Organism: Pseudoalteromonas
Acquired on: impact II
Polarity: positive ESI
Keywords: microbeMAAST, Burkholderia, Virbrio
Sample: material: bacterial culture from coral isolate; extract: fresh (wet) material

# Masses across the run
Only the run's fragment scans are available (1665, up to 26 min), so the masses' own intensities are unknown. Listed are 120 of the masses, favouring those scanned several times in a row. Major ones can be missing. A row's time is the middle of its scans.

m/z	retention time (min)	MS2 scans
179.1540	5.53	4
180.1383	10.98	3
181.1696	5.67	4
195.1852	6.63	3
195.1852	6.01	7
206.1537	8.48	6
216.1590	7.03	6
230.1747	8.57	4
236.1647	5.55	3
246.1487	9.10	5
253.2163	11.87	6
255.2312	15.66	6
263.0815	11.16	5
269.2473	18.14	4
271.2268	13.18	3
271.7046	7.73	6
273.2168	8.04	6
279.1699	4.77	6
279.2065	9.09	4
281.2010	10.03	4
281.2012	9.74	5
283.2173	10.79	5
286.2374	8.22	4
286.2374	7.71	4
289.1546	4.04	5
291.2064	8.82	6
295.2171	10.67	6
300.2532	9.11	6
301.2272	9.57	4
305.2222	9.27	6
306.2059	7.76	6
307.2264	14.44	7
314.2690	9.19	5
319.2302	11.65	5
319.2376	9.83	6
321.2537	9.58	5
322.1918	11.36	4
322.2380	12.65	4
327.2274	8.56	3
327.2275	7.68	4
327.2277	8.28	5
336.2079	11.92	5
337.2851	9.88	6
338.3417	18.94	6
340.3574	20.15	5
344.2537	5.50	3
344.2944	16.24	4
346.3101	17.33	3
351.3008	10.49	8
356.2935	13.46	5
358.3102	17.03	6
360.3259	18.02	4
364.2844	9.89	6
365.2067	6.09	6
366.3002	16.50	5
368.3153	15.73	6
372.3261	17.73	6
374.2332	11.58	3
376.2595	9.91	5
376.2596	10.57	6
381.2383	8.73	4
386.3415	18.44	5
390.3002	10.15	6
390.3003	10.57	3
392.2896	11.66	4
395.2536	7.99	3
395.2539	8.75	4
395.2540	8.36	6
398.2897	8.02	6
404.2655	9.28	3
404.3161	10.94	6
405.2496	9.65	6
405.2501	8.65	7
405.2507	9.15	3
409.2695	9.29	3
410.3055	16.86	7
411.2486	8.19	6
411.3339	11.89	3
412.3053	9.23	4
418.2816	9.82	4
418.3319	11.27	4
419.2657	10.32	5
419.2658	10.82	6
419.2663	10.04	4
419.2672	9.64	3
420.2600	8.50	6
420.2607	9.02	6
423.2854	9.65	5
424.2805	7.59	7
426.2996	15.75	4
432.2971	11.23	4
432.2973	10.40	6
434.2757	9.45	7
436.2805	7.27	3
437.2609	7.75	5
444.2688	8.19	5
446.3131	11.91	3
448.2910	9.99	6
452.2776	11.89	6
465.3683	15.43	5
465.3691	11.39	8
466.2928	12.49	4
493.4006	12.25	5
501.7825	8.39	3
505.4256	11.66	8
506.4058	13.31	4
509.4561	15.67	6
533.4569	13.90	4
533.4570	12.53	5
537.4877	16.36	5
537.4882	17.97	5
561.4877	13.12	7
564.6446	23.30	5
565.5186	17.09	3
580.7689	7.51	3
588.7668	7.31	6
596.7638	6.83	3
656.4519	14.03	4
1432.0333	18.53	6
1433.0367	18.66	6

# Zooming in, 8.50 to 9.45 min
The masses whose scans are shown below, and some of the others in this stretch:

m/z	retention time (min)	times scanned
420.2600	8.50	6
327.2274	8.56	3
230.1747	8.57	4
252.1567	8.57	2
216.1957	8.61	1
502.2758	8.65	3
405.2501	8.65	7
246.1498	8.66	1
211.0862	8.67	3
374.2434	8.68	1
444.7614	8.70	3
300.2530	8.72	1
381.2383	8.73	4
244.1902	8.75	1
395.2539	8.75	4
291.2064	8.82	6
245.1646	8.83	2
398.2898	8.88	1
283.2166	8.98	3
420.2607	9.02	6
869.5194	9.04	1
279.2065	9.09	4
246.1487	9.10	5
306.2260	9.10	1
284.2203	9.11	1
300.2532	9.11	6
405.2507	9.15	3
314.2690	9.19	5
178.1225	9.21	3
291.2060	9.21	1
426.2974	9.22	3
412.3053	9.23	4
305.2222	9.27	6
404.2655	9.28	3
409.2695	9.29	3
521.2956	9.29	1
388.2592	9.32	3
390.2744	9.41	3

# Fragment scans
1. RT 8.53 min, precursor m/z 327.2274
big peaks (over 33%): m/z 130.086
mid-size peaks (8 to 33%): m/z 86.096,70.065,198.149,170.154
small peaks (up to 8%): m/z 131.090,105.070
The ion is C17H31N2O4+. Estimated probability 1.00. Likely class: Carboxylic acids and derivatives.
Peaks: 70.065: C4H8N+; 86.096: C5H12N+; 130.086: C6H12NO2+; 170.154: C10H20NO+; 198.149: C11H20NO2+

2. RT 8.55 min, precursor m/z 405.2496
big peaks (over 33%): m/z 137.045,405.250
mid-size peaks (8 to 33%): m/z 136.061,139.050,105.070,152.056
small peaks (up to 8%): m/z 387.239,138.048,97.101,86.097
C21H33N4O4+; most likely C21H32N4O4 as [M+H]+. No structure assigned. This scan alone may not settle the call. Estimated probability 0.75.
Peaks: 105.070: C8H9+; 136.061: C4H10NO4+; 137.045: C5H5N4O+; 387.239: C21H31N4O3+; 405.250: C21H33N4O4+ (precursor)

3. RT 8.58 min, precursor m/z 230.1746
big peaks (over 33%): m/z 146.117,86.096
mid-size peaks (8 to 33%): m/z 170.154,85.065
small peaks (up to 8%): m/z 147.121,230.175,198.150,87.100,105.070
C12H24NO3+; most likely C12H23NO3 as [M+H]+. No structure assigned. Estimated probability 0.99.
Possible structures for C12H23NO3 [M+H]+ (probability): methyl 4-methyl-2-(pentanoylamino)pentanoate, CCCCC(=O)NC(CC(C)C)C(=O)OC 0.10; not listed 0.90
Peaks: 85.065: C5H9O+; 86.096: C5H12N+; 146.117: C7H16NO2+; 170.154: C10H20NO+; 230.175: C12H24NO3+ (precursor)

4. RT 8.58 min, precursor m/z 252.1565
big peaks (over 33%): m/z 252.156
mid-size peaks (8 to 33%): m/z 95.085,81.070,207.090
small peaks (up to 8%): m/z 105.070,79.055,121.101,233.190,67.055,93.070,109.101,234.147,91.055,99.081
Appears at about the same time as scan 3, and together they fit one molecule, C12H23NO3, as [M+H]+ there and [M+Na]+ here. That would make the ion C12H23NNaO3+.
Peaks: 67.055: C5H7+; 79.055: C6H7+; 81.070: C6H9+; 91.055: C7H7+; 93.070: C7H9+; 95.085: C7H11+; 99.081: C6H11O+; 105.070: C8H9+; 109.101: C8H13+; 121.101: C9H13+; 234.147: C12H21NNaO2+; 252.156: C12H23NNaO3+ (precursor)

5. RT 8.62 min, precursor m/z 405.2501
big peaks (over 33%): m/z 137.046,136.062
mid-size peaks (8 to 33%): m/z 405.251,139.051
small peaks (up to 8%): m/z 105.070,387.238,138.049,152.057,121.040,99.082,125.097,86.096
C21H33N4O4+; most likely C21H32N4O4 as [M+H]+. No structure assigned. Estimated probability 0.76.
Possible structures for C21H32N4O4 [M+H]+ (probability): O=C(O)CCCCCCCCCCCCCCC(=O)n1cnc2c(=O)[nH]cnc21 (in silico) 0.07; CCCCCCC(C(=O)CCCCCCCC(=O)O)n1cnc2c(=O)[nH]cnc21 (in silico) 0.03; not listed 0.90
Peaks: 105.070: C8H9+; 137.046: C5H5N4O+; 387.238: C21H31N4O3+; 405.251: C21H33N4O4+ (precursor)

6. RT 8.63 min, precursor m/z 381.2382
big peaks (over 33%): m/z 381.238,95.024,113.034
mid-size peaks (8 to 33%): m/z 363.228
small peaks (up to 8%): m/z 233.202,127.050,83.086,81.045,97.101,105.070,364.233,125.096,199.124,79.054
Ion formula probably C20H33N2O5+. Estimated probability 0.77.
Peaks: 79.054: C6H7+; 81.045: C4H5N2+; 83.086: C6H11+; 95.024: C4H3N2O+; 97.101: C7H13+; 105.070: C8H9+; 113.034: C4H5N2O2+; 125.096: C8H13O+; 127.050: C5H7N2O2+; 199.124: C13H15N2+; 233.202: C15H25N2+; 363.228: C20H31N2O4+; 381.238: C20H33N2O5+ (precursor)

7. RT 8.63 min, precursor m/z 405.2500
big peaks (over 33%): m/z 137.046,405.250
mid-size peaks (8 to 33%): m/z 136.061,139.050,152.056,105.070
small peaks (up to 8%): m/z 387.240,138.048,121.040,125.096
C21H33N4O4+; most likely C21H32N4O4 as [M+H]+. No structure assigned. This scan alone may not settle the call. Estimated probability 0.75.
Peaks: 105.070: C8H9+; 137.046: C5H5N4O+; 387.240: C21H31N4O3+; 405.250: C21H33N4O4+ (precursor)

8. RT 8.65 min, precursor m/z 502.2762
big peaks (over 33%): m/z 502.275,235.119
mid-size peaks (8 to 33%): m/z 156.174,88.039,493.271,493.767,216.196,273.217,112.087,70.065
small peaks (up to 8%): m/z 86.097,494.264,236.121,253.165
Low-mass fragments fit 156.174 C10H22N+, 88.039 C3H6NO2+, 86.097 C5H12N+, 70.065 C4H8N+. No formula scored well. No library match.

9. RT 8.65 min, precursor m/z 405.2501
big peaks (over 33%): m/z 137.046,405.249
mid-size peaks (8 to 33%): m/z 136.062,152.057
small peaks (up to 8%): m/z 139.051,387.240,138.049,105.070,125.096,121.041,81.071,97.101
C21H33N4O4+; most likely C21H32N4O4 as [M+H]+. No structure assigned. This scan alone may not settle the call. Estimated probability 0.75.
Peaks: 105.070: C8H9+; 137.046: C5H5N4O+; 387.240: C21H31N4O3+; 405.249: C21H33N4O4+ (precursor)

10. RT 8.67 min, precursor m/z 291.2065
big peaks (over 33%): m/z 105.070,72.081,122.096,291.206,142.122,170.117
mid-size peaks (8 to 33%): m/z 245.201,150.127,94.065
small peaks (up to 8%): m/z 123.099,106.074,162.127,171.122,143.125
C17H27N2O2+; most likely C17H26N2O2 as [M+H]+. No structure assigned. Estimated probability 0.97.
Peaks: 72.081: C4H10N+; 94.065: C6H8N+; 105.070: C8H9+; 122.096: C8H12N+; 142.122: C8H16NO+; 150.127: C10H16N+; 162.127: C11H16N+; 170.117: C9H16NO2+; 245.201: C16H25N2+; 291.206: C17H27N2O2+ (precursor)

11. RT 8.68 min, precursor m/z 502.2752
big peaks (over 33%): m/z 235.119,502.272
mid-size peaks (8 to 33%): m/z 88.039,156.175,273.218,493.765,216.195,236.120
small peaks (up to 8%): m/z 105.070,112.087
Low-mass fragments fit 156.175 C10H22N+, 105.070 C8H9+, 88.039 C3H6NO2+. No formula scored well. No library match.

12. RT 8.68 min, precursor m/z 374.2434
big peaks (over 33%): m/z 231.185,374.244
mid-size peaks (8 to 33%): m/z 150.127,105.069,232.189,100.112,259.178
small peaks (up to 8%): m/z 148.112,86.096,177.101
Candidate ion formulas, none certain: C21H32N3O3+, score 0.72. If right, neutral C21H31N3O3, [M+H]+. If C21H32N3O3+: fragments: 231.185 C15H23N2+, 150.127 C10H16N+, 148.112 C10H14N+, 105.069 C8H9+, 100.112 C6H14N+, 86.096 C5H12N+. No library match.

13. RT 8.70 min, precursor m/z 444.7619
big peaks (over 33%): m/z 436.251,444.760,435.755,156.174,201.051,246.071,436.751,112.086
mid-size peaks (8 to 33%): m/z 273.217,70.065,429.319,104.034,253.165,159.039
Low-mass fragments fit 156.174 C10H22N+, 112.086 C5H10N3+, 104.034 C3H6NO3+, 70.065 C4H8N+. Possible markers: 70.065 (proline immonium). No formula scored well. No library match.

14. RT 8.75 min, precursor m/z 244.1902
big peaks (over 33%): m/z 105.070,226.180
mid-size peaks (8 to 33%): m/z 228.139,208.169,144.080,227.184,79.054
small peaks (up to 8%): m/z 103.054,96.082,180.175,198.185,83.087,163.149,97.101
C13H26NO3+; most likely C13H25NO3 as [M+H]+. No structure assigned. Estimated probability 0.93.
Peaks: 79.054: C6H7+; 97.101: C7H13+; 103.054: C8H7+; 105.070: C8H9+; 163.149: C12H19+; 180.175: C12H22N+; 198.185: C12H24NO+; 208.169: C13H22NO+; 226.180: C13H24NO2+

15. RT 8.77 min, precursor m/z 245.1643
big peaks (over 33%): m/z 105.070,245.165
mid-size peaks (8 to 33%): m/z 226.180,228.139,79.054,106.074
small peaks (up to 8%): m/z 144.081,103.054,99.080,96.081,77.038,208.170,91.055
The ion is C15H21N2O+. Estimated probability 0.99.
Possible structures for C15H20N2O [M+H]+ (probability): Tricladin A, CCC1(C)N=C(C)C(=O)N1CCc1ccccc1 0.13; not listed 0.87
Peaks: 79.054: C6H7+; 96.081: C6H10N+; 99.080: C6H11O+; 103.054: C8H7+; 105.070: C8H9+; 144.081: C10H10N+; 228.139: C15H18NO+; 245.165: C15H21N2O+ (precursor)

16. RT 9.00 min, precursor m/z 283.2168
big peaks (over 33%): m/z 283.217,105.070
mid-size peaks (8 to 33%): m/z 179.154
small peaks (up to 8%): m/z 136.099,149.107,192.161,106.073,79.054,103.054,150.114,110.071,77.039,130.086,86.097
The ion is C19H27N2+. Estimated probability 0.99.
Peaks: 79.054: C6H7+; 103.054: C8H7+; 105.070: C8H9+; 136.099: C8H12N2+•; 149.107: C9H13N2+; 179.154: C11H19N2+; 192.161: C12H20N2+•; 283.217: C19H27N2+ (precursor)

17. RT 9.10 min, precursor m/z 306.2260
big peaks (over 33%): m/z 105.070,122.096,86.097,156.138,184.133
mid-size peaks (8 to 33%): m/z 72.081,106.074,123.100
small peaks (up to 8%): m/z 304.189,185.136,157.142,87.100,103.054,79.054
C18H29N2O2+; most likely C18H28N2O2 as [M+H]+. No structure assigned. The selected precursor is its M+1 isotope peak. Estimated probability 0.81.

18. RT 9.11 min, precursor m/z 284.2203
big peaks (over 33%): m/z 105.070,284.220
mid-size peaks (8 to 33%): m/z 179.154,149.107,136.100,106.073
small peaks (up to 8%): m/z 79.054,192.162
The ion is C19H27N2+. The selected precursor is its M+1 isotope peak. Estimated probability 0.97.

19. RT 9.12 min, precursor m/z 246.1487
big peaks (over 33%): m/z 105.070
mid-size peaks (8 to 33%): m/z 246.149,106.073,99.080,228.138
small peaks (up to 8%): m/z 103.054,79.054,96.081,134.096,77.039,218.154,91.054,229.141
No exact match. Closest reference: 1-Phenethyl-4-piperidone, O=C1CCN(CCc2ccccc2)CC1 ([M+H]+ 204.1383), shifted by +42.0106 (+C2H2O). Likely C15H19NO2, observed as [M+H]+. The scaffold is a hypothesis.
Peaks: 77.039: C6H5+; 79.054: C6H7+; 91.054: C7H7+; 103.054: C8H7+; 105.070: C8H9+; 134.096: C9H12N+; 228.138: C15H18NO+; 246.149: C15H20NO2+ (precursor)

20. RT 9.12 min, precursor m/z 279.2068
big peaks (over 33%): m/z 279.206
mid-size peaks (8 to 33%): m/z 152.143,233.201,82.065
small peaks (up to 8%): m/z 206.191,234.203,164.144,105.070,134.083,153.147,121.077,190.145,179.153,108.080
The ion is C16H27N2O2+. Estimated probability 0.98.
Peaks: 82.065: C5H8N+; 105.070: C8H9+; 108.080: C7H10N+; 121.077: C7H9N2+; 134.083: C8H10N2+•; 152.143: C10H18N+; 164.144: C11H18N+; 179.153: C11H19N2+; 206.191: C14H24N+; 233.201: C15H25N2+; 279.206: C16H27N2O2+ (precursor)

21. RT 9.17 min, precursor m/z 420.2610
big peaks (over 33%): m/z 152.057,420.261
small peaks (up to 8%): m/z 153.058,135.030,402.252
C21H34N5O4+; most likely C21H33N5O4 as [M+H]+. No structure assigned. Estimated probability 0.92.
Possible structures for C21H33N5O4 [M+H]+ (probability): O=C(O)CCCCCCCCCCCCCCC(=O)Nc1nc2[nH]cnc2c(=O)[nH]1 (in silico) 0.23; not listed 0.77
Peaks: 135.030: C5H3N4O+; 152.057: C5H6N5O+; 420.261: C21H34N5O4+ (precursor)

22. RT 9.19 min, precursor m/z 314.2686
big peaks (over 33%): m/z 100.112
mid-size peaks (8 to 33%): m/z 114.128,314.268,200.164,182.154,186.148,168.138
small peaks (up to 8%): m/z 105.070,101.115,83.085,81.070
The ion is C18H36NO3+. Estimated probability 1.00.
Peaks: 100.112: C6H14N+; 105.070: C8H9+; 114.128: C7H16N+; 168.138: C10H18NO+; 182.154: C11H20NO+; 186.148: C10H20NO2+; 200.164: C11H22NO2+; 314.268: C18H36NO3+ (precursor)

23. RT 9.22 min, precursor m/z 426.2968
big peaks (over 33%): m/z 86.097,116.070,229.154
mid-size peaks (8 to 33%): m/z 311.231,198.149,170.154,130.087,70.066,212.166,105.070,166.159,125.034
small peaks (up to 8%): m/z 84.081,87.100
C22H40N3O5+; most likely C22H39N3O5 as [M+H]+. No structure assigned. Estimated probability 0.95.
Peaks: 70.066: C4H8N+; 84.081: C5H10N+; 86.097: C5H12N+; 105.070: C8H9+; 116.070: C5H10NO2+; 125.034: C5H5N2O2+; 130.087: C6H12NO2+; 166.159: C11H20N+; 170.154: C10H20NO+; 198.149: C11H20NO2+; 229.154: C11H21N2O3+

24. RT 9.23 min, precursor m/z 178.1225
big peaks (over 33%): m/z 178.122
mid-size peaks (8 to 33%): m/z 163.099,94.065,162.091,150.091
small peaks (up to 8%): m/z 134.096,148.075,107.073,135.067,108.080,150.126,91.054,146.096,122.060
C11H16NO+; most likely C11H15NO as [M+H]+. No structure assigned. Estimated probability 0.90.
Peaks: 91.054: C7H7+; 94.065: C6H8N+; 107.073: C7H9N+•; 108.080: C7H10N+; 122.060: C7H8NO+; 134.096: C9H12N+; 135.067: C8H9NO+•; 146.096: C10H12N+; 148.075: C9H10NO+; 150.091: C9H12NO+; 162.091: C10H12NO+; 163.099: C10H13NO+•; 178.122: C11H16NO+ (precursor)

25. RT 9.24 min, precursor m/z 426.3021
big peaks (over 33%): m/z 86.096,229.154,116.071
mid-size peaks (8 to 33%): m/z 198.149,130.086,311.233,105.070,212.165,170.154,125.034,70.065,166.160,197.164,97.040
Low-mass fragments fit 170.154 C10H20NO+, 130.086 C6H12NO2+, 125.034 C5H5N2O2+, 116.071 C5H10NO2+, 105.070 C8H9+, 97.040 C4H5N2O+, 86.096 C5H12N+, 70.065 C4H8N+. Possible markers: 86.096 (leucine or isoleucine immonium). No formula scored well. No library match.

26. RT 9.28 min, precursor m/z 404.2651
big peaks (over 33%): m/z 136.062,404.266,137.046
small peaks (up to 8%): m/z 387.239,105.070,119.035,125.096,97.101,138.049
C21H34N5O3+; most likely C21H33N5O3 as [M+H]+. No structure assigned. Estimated probability 0.99. Likely class: Imidazopyrimidines.
Possible structures for C21H33N5O3 [M+H]+ (probability): O=C(O)CCCCCCCCCCCCCCC(=O)Nc1ncnc2nc[nH]c12 (in silico) 0.20; not listed 0.80
Peaks: 136.062: C5H6N5+; 137.046: C5H5N4O+; 404.266: C21H34N5O3+ (precursor)

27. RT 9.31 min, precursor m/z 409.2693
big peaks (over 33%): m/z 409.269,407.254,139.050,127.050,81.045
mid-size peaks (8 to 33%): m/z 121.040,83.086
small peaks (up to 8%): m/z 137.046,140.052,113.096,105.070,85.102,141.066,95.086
Candidate ion formulas, none certain: C22H37N2O5+, score 0.62. If C22H37N2O5+: peaks explained: 141.066 C6H9N2O2+, 139.050 C6H7N2O2+, 127.050 C5H7N2O2+, 121.040 C6H5N2O+, 113.096 C7H13O+, 105.070 C8H9+, 95.086 C7H11+, 85.102 C6H13+, 83.086 C6H11+, 81.045 C4H5N2+. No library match.

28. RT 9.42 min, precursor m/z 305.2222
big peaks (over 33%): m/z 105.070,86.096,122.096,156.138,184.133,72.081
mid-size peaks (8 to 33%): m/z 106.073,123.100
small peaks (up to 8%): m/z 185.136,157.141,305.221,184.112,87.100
C18H29N2O2+; most likely C18H28N2O2 as [M+H]+. No structure assigned. Estimated probability 0.99. Likely class: Carboxylic acids and derivatives.
Possible structures for C18H28N2O2 [M+H]+ (probability): 2-(butanoylamino)-4-methyl-N-(2-phenylethyl)pentanamide, CCCC(=O)NC(CC(C)C)C(=O)NCCc1ccccc1 0.13; CCCC(=O)NC(C(=O)NCCc1ccccc1)C(C)CC (in silico) 0.04; not listed 0.83
Peaks: 72.081: C4H10N+; 86.096: C5H12N+; 105.070: C8H9+; 122.096: C8H12N+; 156.138: C9H18NO+; 184.133: C10H18NO2+; 305.221: C18H29N2O2+ (precursor)

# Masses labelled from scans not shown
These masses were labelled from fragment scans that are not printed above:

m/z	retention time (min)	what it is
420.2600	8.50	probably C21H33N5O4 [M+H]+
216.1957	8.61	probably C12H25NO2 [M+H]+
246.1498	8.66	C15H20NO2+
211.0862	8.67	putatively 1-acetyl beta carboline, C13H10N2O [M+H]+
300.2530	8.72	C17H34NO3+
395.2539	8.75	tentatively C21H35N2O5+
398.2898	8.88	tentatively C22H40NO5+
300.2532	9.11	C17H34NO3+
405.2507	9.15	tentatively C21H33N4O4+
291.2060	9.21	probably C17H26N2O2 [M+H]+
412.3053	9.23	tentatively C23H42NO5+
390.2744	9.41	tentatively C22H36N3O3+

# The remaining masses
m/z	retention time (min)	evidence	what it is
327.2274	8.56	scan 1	C17H31N2O4+
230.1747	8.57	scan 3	probably C12H23NO3 [M+H]+
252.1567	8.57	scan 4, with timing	probably [M+Na]+ of the molecule that gives 230.1747 (C12H23NO3)
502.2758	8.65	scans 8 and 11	unassigned
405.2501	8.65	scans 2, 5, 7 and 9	probably C21H32N4O4 [M+H]+
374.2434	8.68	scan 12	unassigned
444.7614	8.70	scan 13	unassigned
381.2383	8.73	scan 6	tentatively C20H33N2O5+
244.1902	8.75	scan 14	probably C13H25NO3 [M+H]+
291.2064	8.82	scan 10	probably C17H26N2O2 [M+H]+
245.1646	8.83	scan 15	C15H21N2O+
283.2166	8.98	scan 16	C19H27N2+
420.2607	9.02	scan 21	probably C21H33N5O4 [M+H]+
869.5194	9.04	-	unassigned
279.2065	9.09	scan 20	C16H27N2O2+
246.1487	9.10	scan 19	probably C15H19NO2 [M+H]+
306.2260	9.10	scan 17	perhaps an isotope peak of C18H29N2O2+
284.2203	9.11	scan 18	perhaps an isotope peak of C19H27N2+
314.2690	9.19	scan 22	C18H36NO3+
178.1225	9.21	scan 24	probably C11H15NO [M+H]+
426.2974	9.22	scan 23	probably C22H39N3O5 [M+H]+
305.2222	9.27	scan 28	probably C18H28N2O2 [M+H]+
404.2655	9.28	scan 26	probably C21H33N5O3 [M+H]+
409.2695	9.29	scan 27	unassigned
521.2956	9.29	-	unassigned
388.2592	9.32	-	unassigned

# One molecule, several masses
- At 8.57 min, 2 masses probably come from one molecule, C12H23NO3: 230.1747 [M+H]+ and 252.1567 [M+Na]+.